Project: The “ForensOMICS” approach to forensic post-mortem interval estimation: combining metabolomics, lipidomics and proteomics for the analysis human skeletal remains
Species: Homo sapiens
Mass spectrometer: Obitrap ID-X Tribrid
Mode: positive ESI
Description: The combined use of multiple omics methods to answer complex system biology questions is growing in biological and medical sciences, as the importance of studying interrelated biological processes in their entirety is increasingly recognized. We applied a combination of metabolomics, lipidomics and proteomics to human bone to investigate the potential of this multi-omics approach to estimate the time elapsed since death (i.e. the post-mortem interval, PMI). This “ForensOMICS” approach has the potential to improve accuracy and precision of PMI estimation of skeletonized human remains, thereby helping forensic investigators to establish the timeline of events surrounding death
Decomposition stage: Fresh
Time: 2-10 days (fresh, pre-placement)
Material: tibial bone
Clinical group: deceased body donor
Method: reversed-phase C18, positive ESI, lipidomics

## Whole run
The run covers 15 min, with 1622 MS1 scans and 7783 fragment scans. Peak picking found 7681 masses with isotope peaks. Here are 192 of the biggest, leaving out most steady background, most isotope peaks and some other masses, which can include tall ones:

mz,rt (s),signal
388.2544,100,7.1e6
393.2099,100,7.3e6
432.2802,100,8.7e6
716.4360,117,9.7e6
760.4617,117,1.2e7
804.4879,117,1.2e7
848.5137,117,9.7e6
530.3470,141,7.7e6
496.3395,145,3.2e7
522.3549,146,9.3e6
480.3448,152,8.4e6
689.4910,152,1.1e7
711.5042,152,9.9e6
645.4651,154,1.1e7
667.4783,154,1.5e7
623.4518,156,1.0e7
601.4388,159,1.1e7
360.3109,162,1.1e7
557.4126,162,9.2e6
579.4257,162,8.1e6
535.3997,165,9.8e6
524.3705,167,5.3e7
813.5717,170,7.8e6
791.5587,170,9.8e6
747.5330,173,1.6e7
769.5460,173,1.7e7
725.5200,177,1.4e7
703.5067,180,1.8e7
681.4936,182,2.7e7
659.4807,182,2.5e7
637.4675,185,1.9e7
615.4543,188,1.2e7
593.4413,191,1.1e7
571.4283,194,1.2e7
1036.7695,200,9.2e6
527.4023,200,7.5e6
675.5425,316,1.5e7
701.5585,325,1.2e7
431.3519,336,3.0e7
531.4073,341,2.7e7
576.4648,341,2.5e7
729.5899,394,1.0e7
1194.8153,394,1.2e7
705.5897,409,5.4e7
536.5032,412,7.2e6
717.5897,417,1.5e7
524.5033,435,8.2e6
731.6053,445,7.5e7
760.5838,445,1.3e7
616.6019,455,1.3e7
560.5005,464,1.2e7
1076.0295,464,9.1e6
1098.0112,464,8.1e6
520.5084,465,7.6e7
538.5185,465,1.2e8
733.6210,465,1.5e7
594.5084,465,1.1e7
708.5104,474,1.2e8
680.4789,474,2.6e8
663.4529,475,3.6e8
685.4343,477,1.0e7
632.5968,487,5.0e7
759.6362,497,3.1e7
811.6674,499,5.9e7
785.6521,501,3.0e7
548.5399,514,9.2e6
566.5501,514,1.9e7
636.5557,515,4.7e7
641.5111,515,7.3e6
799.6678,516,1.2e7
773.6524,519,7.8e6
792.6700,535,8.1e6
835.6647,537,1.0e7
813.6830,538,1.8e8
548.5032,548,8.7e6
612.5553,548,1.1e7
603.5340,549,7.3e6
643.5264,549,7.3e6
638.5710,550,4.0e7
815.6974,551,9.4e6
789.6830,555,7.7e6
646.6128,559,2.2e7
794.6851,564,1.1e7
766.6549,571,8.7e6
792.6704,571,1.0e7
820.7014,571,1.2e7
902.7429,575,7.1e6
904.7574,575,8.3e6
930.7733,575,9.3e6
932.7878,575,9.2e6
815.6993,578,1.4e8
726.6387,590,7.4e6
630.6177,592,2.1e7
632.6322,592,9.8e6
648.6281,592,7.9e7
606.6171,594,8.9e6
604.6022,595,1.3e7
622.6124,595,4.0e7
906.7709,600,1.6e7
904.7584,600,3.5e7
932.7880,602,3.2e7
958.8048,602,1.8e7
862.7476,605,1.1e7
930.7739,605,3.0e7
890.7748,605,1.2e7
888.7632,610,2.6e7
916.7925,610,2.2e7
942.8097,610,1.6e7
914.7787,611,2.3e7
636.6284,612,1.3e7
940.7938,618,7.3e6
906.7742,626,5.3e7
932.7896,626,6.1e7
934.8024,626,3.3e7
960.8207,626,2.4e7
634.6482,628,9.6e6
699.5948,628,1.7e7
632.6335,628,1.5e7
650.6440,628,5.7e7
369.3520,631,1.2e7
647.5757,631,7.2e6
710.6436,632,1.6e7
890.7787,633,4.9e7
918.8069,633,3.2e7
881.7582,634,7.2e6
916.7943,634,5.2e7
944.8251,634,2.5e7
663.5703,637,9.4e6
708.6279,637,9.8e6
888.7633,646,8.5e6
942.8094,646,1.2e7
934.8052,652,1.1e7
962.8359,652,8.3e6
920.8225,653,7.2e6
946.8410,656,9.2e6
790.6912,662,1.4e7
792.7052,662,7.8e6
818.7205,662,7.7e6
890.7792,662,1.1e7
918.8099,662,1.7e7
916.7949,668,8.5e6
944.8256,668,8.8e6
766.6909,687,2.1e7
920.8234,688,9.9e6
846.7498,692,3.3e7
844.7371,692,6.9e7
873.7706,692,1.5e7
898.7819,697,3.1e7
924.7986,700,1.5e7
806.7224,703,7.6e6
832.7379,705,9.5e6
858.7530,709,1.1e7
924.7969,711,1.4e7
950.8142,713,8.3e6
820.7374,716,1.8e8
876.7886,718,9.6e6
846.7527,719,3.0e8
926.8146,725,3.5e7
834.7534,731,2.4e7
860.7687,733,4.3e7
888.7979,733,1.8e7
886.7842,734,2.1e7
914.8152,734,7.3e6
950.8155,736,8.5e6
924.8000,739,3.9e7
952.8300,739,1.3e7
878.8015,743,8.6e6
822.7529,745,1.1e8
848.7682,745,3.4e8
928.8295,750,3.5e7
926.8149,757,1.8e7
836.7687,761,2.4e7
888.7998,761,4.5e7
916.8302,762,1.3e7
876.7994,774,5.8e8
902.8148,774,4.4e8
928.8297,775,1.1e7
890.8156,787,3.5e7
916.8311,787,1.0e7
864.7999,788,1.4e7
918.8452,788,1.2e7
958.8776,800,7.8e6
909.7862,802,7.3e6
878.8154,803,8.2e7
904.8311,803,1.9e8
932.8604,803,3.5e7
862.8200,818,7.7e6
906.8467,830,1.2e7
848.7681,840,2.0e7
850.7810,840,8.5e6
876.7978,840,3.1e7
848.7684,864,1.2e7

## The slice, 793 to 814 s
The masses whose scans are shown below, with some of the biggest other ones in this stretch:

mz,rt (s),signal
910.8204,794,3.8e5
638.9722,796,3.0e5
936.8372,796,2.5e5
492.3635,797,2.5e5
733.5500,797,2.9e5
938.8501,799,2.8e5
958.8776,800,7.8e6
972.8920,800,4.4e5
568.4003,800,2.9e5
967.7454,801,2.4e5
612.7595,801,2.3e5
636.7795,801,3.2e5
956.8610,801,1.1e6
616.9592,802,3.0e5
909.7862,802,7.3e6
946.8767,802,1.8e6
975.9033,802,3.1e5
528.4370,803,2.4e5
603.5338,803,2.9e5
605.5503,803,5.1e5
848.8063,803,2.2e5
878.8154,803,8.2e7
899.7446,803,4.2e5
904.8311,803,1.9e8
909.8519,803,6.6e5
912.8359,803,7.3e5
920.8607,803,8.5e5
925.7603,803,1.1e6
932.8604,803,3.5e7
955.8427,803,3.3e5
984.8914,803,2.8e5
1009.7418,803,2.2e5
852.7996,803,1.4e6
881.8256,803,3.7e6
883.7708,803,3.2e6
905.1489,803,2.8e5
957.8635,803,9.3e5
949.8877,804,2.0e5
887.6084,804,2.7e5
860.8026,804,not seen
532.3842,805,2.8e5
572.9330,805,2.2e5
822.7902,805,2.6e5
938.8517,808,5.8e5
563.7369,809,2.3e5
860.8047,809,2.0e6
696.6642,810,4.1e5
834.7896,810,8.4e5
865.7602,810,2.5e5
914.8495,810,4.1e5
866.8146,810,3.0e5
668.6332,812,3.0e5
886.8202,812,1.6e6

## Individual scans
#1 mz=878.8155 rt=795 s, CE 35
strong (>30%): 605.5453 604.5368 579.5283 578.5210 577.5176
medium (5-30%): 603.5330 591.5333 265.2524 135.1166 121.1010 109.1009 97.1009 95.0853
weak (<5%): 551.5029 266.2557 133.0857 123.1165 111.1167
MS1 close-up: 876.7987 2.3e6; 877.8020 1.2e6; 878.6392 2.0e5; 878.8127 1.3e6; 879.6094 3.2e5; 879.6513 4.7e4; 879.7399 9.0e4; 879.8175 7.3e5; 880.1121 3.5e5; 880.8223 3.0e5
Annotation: triacylglycerol; TG 52:1; C55H104O6; [M+NH4]+.
Peak assignments:
  95.0853 = C7H11+
  97.1009 = C7H13+
  109.1009 = C8H13+
  121.1010 = C9H13+
  123.1165 = C9H15+
  135.1166 = C10H15+
  265.2524 = C18H33O+
  577.5176 = C37H69O4+
  591.5333 = C38H71O4+

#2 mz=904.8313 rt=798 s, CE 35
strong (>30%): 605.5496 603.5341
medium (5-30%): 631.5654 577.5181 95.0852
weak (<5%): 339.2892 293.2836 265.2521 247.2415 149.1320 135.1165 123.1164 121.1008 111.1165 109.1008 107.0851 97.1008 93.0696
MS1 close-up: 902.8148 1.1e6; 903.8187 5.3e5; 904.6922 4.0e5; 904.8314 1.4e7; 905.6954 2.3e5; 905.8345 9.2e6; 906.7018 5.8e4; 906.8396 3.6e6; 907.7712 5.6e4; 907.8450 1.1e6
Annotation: Level 3: TG 54:2 | C57H106O6 | [M+NH4]+. Only the total of carbons and double bonds is known.
Peak assignments:
  95.0852 = C7H11+
  109.1008 = C8H13+
  265.2521 = C18H33O+
  577.5181 = C37H69O4+
  603.5341 = C39H71O4+
  605.5496 = C39H73O4+
  631.5654 = C41H75O4+

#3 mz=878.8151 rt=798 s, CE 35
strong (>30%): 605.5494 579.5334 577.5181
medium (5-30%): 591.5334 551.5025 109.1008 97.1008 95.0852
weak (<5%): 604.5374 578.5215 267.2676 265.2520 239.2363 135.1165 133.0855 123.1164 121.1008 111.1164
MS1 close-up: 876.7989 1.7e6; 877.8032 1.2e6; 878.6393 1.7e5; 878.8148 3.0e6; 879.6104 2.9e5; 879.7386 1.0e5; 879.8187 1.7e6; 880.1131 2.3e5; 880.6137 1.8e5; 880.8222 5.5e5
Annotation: Lipid: TG 52:1 (C55H104O6, [M+NH4]+).
Peak assignments:
  95.0852 = C7H11+
  97.1008 = C7H13+
  109.1008 = C8H13+
  551.5025 = C35H67O4+
  577.5181 = C37H69O4+
  579.5334 = C37H71O4+
  591.5334 = C38H71O4+
  605.5494 = C39H73O4+

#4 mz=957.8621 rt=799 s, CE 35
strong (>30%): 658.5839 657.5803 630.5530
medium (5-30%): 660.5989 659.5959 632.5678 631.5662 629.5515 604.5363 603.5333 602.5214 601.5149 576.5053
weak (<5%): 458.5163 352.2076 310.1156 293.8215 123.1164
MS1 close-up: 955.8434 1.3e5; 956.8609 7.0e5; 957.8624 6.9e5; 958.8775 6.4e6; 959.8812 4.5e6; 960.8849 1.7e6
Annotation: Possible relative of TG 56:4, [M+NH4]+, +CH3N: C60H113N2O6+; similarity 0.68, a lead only.

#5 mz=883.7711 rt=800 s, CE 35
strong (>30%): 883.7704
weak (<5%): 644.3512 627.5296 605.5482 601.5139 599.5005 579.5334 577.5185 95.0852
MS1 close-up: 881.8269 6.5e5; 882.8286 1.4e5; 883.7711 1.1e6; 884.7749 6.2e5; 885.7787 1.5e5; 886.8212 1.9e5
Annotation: Appears at about the same time as scan 1, and the two masses fit one molecule, C55H104O6, as [M+NH4]+ there and [M+Na]+ here. The ion is then C55H104NaO6+.
Peak assignments:
  95.0852 = C7H11+
  577.5185 = C37H69O4+
  579.5334 = C37H71O4+
  599.5005 = C37H68NaO4+
  601.5139 = C37H70NaO4+
  627.5296 = C39H72NaO4+
  883.7704 = C55H104NaO6+ (precursor)

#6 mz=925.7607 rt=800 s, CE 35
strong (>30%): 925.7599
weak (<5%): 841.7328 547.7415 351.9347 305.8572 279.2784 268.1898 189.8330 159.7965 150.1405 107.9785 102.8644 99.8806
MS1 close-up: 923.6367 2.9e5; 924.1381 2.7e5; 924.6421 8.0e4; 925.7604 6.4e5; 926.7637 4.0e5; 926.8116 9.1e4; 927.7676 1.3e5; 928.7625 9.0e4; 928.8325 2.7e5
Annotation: Appears at about the same time as scan 2, and the two masses fit one molecule, C57H106O6, as [M+NH4]+ there and [M+K]+ here. The ion is then C57H106KO6+.

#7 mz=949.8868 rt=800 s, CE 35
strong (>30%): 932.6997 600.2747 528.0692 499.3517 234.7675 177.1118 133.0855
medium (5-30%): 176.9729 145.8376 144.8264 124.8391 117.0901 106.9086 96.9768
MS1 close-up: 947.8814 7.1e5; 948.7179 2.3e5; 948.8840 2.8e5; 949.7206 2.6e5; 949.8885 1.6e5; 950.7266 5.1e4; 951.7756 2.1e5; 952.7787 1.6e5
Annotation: Ion formula C59H117N2O6+; adduct and structure open. This ion alone may not settle the call. The spectrum may be mixed.

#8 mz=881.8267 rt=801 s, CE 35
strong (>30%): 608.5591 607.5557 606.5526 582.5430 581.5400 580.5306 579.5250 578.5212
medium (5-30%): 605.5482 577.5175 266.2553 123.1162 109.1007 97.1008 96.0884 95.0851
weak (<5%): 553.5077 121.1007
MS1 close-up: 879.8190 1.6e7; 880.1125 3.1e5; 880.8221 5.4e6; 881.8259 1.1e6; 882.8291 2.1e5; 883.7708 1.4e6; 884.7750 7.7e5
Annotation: Best ion formula, uncertain: C54H109N2O6+. This ion alone may not settle the call.

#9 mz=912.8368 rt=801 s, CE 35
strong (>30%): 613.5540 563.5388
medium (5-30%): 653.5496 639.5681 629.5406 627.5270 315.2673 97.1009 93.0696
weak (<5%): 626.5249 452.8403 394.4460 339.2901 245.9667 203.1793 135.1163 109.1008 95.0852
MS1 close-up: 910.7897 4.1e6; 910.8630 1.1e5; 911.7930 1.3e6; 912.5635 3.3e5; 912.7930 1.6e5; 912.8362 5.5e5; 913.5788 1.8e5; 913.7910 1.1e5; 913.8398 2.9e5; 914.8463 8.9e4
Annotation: Likely formula C59H106O5 ([M+NH4]+, ion C59H110NO5+). (p = 0.97).
Peak assignments:
  93.0696 = C7H9+
  95.0852 = C7H11+
  97.1009 = C7H13+
  109.1008 = C8H13+
  135.1163 = C10H15+
  203.1793 = C15H23+
  315.2673 = C22H35O+
  563.5388 = C37H71O3+
  613.5540 = C41H73O3+
  639.5681 = C43H75O3+

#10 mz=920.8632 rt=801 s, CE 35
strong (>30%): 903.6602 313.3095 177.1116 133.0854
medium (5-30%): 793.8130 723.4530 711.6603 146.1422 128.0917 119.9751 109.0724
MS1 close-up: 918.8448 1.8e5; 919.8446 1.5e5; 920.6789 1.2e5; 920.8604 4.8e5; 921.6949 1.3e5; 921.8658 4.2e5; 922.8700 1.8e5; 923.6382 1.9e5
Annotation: Best ion formula, uncertain: C58H114NO6+.
Peak assignments:
  313.3095 = C20H41O2+
  793.8130 = C56H105O+

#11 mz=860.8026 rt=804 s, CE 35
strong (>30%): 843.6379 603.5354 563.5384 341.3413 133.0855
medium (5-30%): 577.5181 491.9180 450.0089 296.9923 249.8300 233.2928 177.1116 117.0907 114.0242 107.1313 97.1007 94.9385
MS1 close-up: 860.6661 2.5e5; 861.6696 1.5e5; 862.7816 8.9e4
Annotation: Likely formula C55H102O5 ([M+NH4]+, ion C55H106NO5+). A better scan would help confirm this. (p = 0.89).
Peak assignments:
  97.1007 = C7H13+
  117.0907 = C6H13O2+
  341.3413 = C22H45O2+
  563.5384 = C37H71O3+
  577.5181 = C37H69O4+

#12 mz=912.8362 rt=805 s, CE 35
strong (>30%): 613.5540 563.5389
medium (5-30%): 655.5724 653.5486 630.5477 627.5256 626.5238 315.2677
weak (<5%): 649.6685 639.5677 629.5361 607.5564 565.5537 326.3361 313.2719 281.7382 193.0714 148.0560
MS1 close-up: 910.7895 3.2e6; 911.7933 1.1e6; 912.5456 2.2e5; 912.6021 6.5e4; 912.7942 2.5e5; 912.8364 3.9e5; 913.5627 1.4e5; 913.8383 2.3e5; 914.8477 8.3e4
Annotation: Likely formula C59H106O5 ([M+NH4]+, ion C59H110NO5+). (p = 0.97).
Peak assignments:
  313.2719 = C19H37O3+
  315.2677 = C22H35O+
  563.5389 = C37H71O3+
  565.5537 = C37H73O3+
  613.5540 = C41H73O3+

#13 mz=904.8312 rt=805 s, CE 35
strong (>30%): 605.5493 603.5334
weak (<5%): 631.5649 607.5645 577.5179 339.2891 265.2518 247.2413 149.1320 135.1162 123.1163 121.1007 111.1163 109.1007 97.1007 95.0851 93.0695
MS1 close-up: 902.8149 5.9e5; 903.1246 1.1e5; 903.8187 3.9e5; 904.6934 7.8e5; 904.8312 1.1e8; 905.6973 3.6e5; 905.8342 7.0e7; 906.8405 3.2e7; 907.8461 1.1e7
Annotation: triacylglycerol; TG 54:2; C57H106O6; [M+NH4]+. Sum composition; the individual chains are not resolved.
Peak assignments:
  95.0851 = C7H11+
  265.2518 = C18H33O+
  603.5334 = C39H71O4+
  605.5493 = C39H73O4+

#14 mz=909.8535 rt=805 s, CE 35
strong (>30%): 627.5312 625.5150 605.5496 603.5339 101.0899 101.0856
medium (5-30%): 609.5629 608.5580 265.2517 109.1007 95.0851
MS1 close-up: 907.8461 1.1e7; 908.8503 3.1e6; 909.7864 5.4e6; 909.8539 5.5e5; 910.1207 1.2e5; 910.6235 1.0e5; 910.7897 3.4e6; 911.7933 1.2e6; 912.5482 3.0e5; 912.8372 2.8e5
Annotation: Best ion formula, uncertain: C56H113N2O6+. This ion alone may not settle the call. The spectrum may be mixed.

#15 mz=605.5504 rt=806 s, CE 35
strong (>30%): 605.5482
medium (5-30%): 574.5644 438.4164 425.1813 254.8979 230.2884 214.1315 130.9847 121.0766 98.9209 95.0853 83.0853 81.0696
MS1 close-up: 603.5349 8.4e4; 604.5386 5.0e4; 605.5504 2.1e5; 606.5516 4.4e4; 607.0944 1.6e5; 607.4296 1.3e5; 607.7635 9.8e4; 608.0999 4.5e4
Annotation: Appears at about the same time as scan 2, which has this ion among its fragments, so it may be a piece formed before the scan. Going by this scan only: Best ion formula, uncertain: C39H73O4+. A better scan would help confirm this.

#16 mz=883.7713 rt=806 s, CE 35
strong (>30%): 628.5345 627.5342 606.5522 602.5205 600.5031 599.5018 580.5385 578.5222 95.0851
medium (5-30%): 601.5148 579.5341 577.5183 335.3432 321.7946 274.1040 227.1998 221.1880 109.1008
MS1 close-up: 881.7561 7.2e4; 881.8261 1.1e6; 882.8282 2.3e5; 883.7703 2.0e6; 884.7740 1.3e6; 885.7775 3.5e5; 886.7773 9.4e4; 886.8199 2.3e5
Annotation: Appears at about the same time as scan 1, and together they fit one molecule, C55H104O6, as [M+NH4]+ there and [M+Na]+ here. The ion is then C55H104NaO6+.

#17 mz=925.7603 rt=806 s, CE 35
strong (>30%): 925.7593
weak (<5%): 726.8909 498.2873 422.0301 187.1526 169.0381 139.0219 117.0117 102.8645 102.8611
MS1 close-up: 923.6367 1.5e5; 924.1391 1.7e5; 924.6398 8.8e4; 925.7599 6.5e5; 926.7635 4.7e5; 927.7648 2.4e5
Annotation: Comes out with scan 2, and together they fit one molecule, C57H106O6, as [M+NH4]+ there and [M+K]+ here. The ion is then C57H106KO6+.

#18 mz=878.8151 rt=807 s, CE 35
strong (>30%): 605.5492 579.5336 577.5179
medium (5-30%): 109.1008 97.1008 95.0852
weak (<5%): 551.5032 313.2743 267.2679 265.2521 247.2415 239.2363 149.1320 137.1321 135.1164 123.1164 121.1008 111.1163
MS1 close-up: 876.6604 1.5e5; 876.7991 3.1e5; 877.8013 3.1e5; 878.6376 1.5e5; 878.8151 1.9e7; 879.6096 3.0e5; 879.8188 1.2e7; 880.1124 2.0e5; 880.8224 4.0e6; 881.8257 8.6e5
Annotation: Level 3: TG 52:1 | C55H104O6 | [M+NH4]+.
Peak assignments:
  95.0852 = C7H11+
  97.1008 = C7H13+
  109.1008 = C8H13+
  135.1164 = C10H15+
  265.2521 = C18H33O+
  577.5179 = C37H69O4+
  579.5336 = C37H71O4+
  605.5492 = C39H73O4+

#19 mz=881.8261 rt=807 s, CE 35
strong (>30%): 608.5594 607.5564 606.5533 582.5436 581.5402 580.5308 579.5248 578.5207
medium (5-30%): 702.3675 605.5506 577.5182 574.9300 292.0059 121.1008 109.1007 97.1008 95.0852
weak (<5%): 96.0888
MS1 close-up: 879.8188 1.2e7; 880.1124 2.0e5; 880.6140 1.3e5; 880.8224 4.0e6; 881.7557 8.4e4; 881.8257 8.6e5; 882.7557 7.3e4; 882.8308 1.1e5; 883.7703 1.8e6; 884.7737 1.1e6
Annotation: Ion formula C54H109N2O6+; adduct and structure open. This ion alone may not settle the call.

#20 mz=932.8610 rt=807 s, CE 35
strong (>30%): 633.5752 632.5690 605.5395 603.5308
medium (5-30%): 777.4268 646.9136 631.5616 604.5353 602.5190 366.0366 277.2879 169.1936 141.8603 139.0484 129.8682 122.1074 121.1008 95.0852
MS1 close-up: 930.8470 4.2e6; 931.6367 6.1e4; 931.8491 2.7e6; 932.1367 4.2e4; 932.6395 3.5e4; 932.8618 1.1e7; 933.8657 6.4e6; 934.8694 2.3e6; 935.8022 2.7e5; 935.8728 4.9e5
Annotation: Ion formula C59H114NO6+; adduct and structure open.

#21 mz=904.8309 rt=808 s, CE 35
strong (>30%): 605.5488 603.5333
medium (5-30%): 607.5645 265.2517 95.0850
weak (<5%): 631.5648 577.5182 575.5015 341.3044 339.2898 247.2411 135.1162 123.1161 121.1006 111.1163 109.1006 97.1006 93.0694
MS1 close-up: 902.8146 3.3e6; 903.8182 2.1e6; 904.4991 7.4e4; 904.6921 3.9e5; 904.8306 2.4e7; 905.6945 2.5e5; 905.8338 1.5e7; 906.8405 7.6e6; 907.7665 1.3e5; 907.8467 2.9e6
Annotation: [M+NH4]+ of TG 54:2, C57H106O6 (rule-based lipid annotation).
Peak assignments:
  95.0850 = C7H11+
  109.1006 = C8H13+
  265.2517 = C18H33O+
  603.5333 = C39H71O4+
  605.5488 = C39H73O4+
  607.5645 = C39H75O4+

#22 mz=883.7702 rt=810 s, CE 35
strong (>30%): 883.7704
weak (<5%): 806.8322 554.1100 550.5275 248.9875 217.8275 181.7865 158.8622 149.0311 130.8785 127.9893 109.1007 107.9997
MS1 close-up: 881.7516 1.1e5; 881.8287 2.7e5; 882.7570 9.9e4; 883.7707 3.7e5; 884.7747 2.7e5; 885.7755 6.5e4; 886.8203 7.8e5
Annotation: This mass peaks at the same time as that of scan 1, and the two masses fit one molecule, C55H104O6, as [M+NH4]+ there and [M+Na]+ here. That would make the ion C55H104NaO6+.

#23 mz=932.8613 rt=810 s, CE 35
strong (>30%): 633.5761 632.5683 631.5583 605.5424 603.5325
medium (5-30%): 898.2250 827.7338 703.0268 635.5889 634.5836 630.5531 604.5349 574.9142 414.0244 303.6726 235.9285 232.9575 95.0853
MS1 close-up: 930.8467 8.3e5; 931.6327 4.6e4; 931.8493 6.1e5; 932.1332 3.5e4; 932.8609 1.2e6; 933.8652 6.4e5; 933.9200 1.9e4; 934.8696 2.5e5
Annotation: Level 3: TG 56:2 | C59H110O6 | [M+NH4]+. Only the total of carbons and double bonds is known.
Peak assignments:
  95.0853 = C7H11+
  603.5325 = C39H71O4+

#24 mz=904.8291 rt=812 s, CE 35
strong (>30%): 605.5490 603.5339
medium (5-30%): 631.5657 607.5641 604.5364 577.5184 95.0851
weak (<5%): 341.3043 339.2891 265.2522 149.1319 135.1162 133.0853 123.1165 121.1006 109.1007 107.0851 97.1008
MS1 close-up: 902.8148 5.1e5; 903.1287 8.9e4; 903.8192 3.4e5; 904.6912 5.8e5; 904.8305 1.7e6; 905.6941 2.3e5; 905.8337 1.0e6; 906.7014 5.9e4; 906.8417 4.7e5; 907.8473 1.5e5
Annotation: Level 3: TG 54:2 | C57H106O6 | [M+NH4]+.
Peak assignments:
  95.0851 = C7H11+
  265.2522 = C18H33O+
  577.5184 = C37H69O4+
  603.5339 = C39H71O4+
  605.5490 = C39H73O4+
  607.5641 = C39H75O4+
  631.5657 = C41H75O4+

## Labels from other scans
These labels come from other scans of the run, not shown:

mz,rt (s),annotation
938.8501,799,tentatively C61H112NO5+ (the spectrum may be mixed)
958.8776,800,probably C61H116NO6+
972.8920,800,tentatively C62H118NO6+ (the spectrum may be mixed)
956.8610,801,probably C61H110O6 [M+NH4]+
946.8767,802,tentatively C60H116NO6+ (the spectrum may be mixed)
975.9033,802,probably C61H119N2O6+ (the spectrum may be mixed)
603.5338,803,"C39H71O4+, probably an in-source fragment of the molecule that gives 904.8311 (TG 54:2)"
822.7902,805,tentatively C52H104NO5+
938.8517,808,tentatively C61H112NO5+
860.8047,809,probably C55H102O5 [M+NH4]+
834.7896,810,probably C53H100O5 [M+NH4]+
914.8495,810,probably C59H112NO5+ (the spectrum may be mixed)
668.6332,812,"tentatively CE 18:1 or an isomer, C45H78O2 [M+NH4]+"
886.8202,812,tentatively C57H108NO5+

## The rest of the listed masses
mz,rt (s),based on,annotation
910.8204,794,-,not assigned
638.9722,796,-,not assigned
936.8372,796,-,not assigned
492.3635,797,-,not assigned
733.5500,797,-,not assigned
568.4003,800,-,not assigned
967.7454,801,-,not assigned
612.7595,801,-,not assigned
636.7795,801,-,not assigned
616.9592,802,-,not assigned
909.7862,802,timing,probably [M+Na]+ of the molecule that gives 904.8311 (TG 54:2)
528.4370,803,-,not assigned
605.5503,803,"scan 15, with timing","C39H73O4+, probably an in-source fragment of the molecule that gives 904.8311 (TG 54:2)"
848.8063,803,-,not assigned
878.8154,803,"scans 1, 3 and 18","TG 52:1, C55H104O6 [M+NH4]+"
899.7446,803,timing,probably [M+K]+ of the molecule that gives 878.8154 (TG 52:1)
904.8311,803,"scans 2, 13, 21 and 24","TG 54:2, C57H106O6 [M+NH4]+"
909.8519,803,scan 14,tentatively C56H113N2O6+ (the spectrum may be mixed)
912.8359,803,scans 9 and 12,probably C59H106O5 [M+NH4]+
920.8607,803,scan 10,tentatively C58H114NO6+
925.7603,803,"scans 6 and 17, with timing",probably [M+K]+ of the molecule that gives 904.8311 (TG 54:2)
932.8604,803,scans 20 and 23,"TG 56:2, C59H110O6 [M+NH4]+"
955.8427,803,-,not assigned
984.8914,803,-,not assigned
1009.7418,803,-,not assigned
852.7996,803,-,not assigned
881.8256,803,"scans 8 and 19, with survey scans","probably an isotope peak of 878.8154, and not the ion that its scan alone suggests"
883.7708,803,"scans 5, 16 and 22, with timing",probably [M+Na]+ of the molecule that gives 878.8154 (TG 52:1)
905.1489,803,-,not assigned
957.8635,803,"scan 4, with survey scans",probably an isotope peak of 956.8610
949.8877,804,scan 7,probably C59H117N2O6+ (the spectrum may be mixed)
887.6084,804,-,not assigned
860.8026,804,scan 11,"probably C55H102O5 [M+NH4]+ (not in the survey scan, so doubtful)"
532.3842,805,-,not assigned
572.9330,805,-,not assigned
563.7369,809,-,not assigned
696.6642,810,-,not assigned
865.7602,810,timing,probably [M+Na]+ of the molecule that gives 860.8047 (C55H102O5)
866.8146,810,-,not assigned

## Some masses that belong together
- At 803 s, 5 masses probably come from one molecule, TG 54:2 (C57H106O6): 904.8311 [M+NH4]+, 909.7862 [M+Na]+, 925.7603 [M+K]+, 603.5338 fragment and 605.5503 fragment.
- At 803 s, 3 masses probably come from one molecule, TG 52:1 (C55H104O6): 878.8154 [M+NH4]+, 883.7708 [M+Na]+ and 899.7446 [M+K]+.
- At 809 s, 2 masses probably come from one molecule, C55H102O5: 860.8047 [M+NH4]+ and 865.7602 [M+Na]+.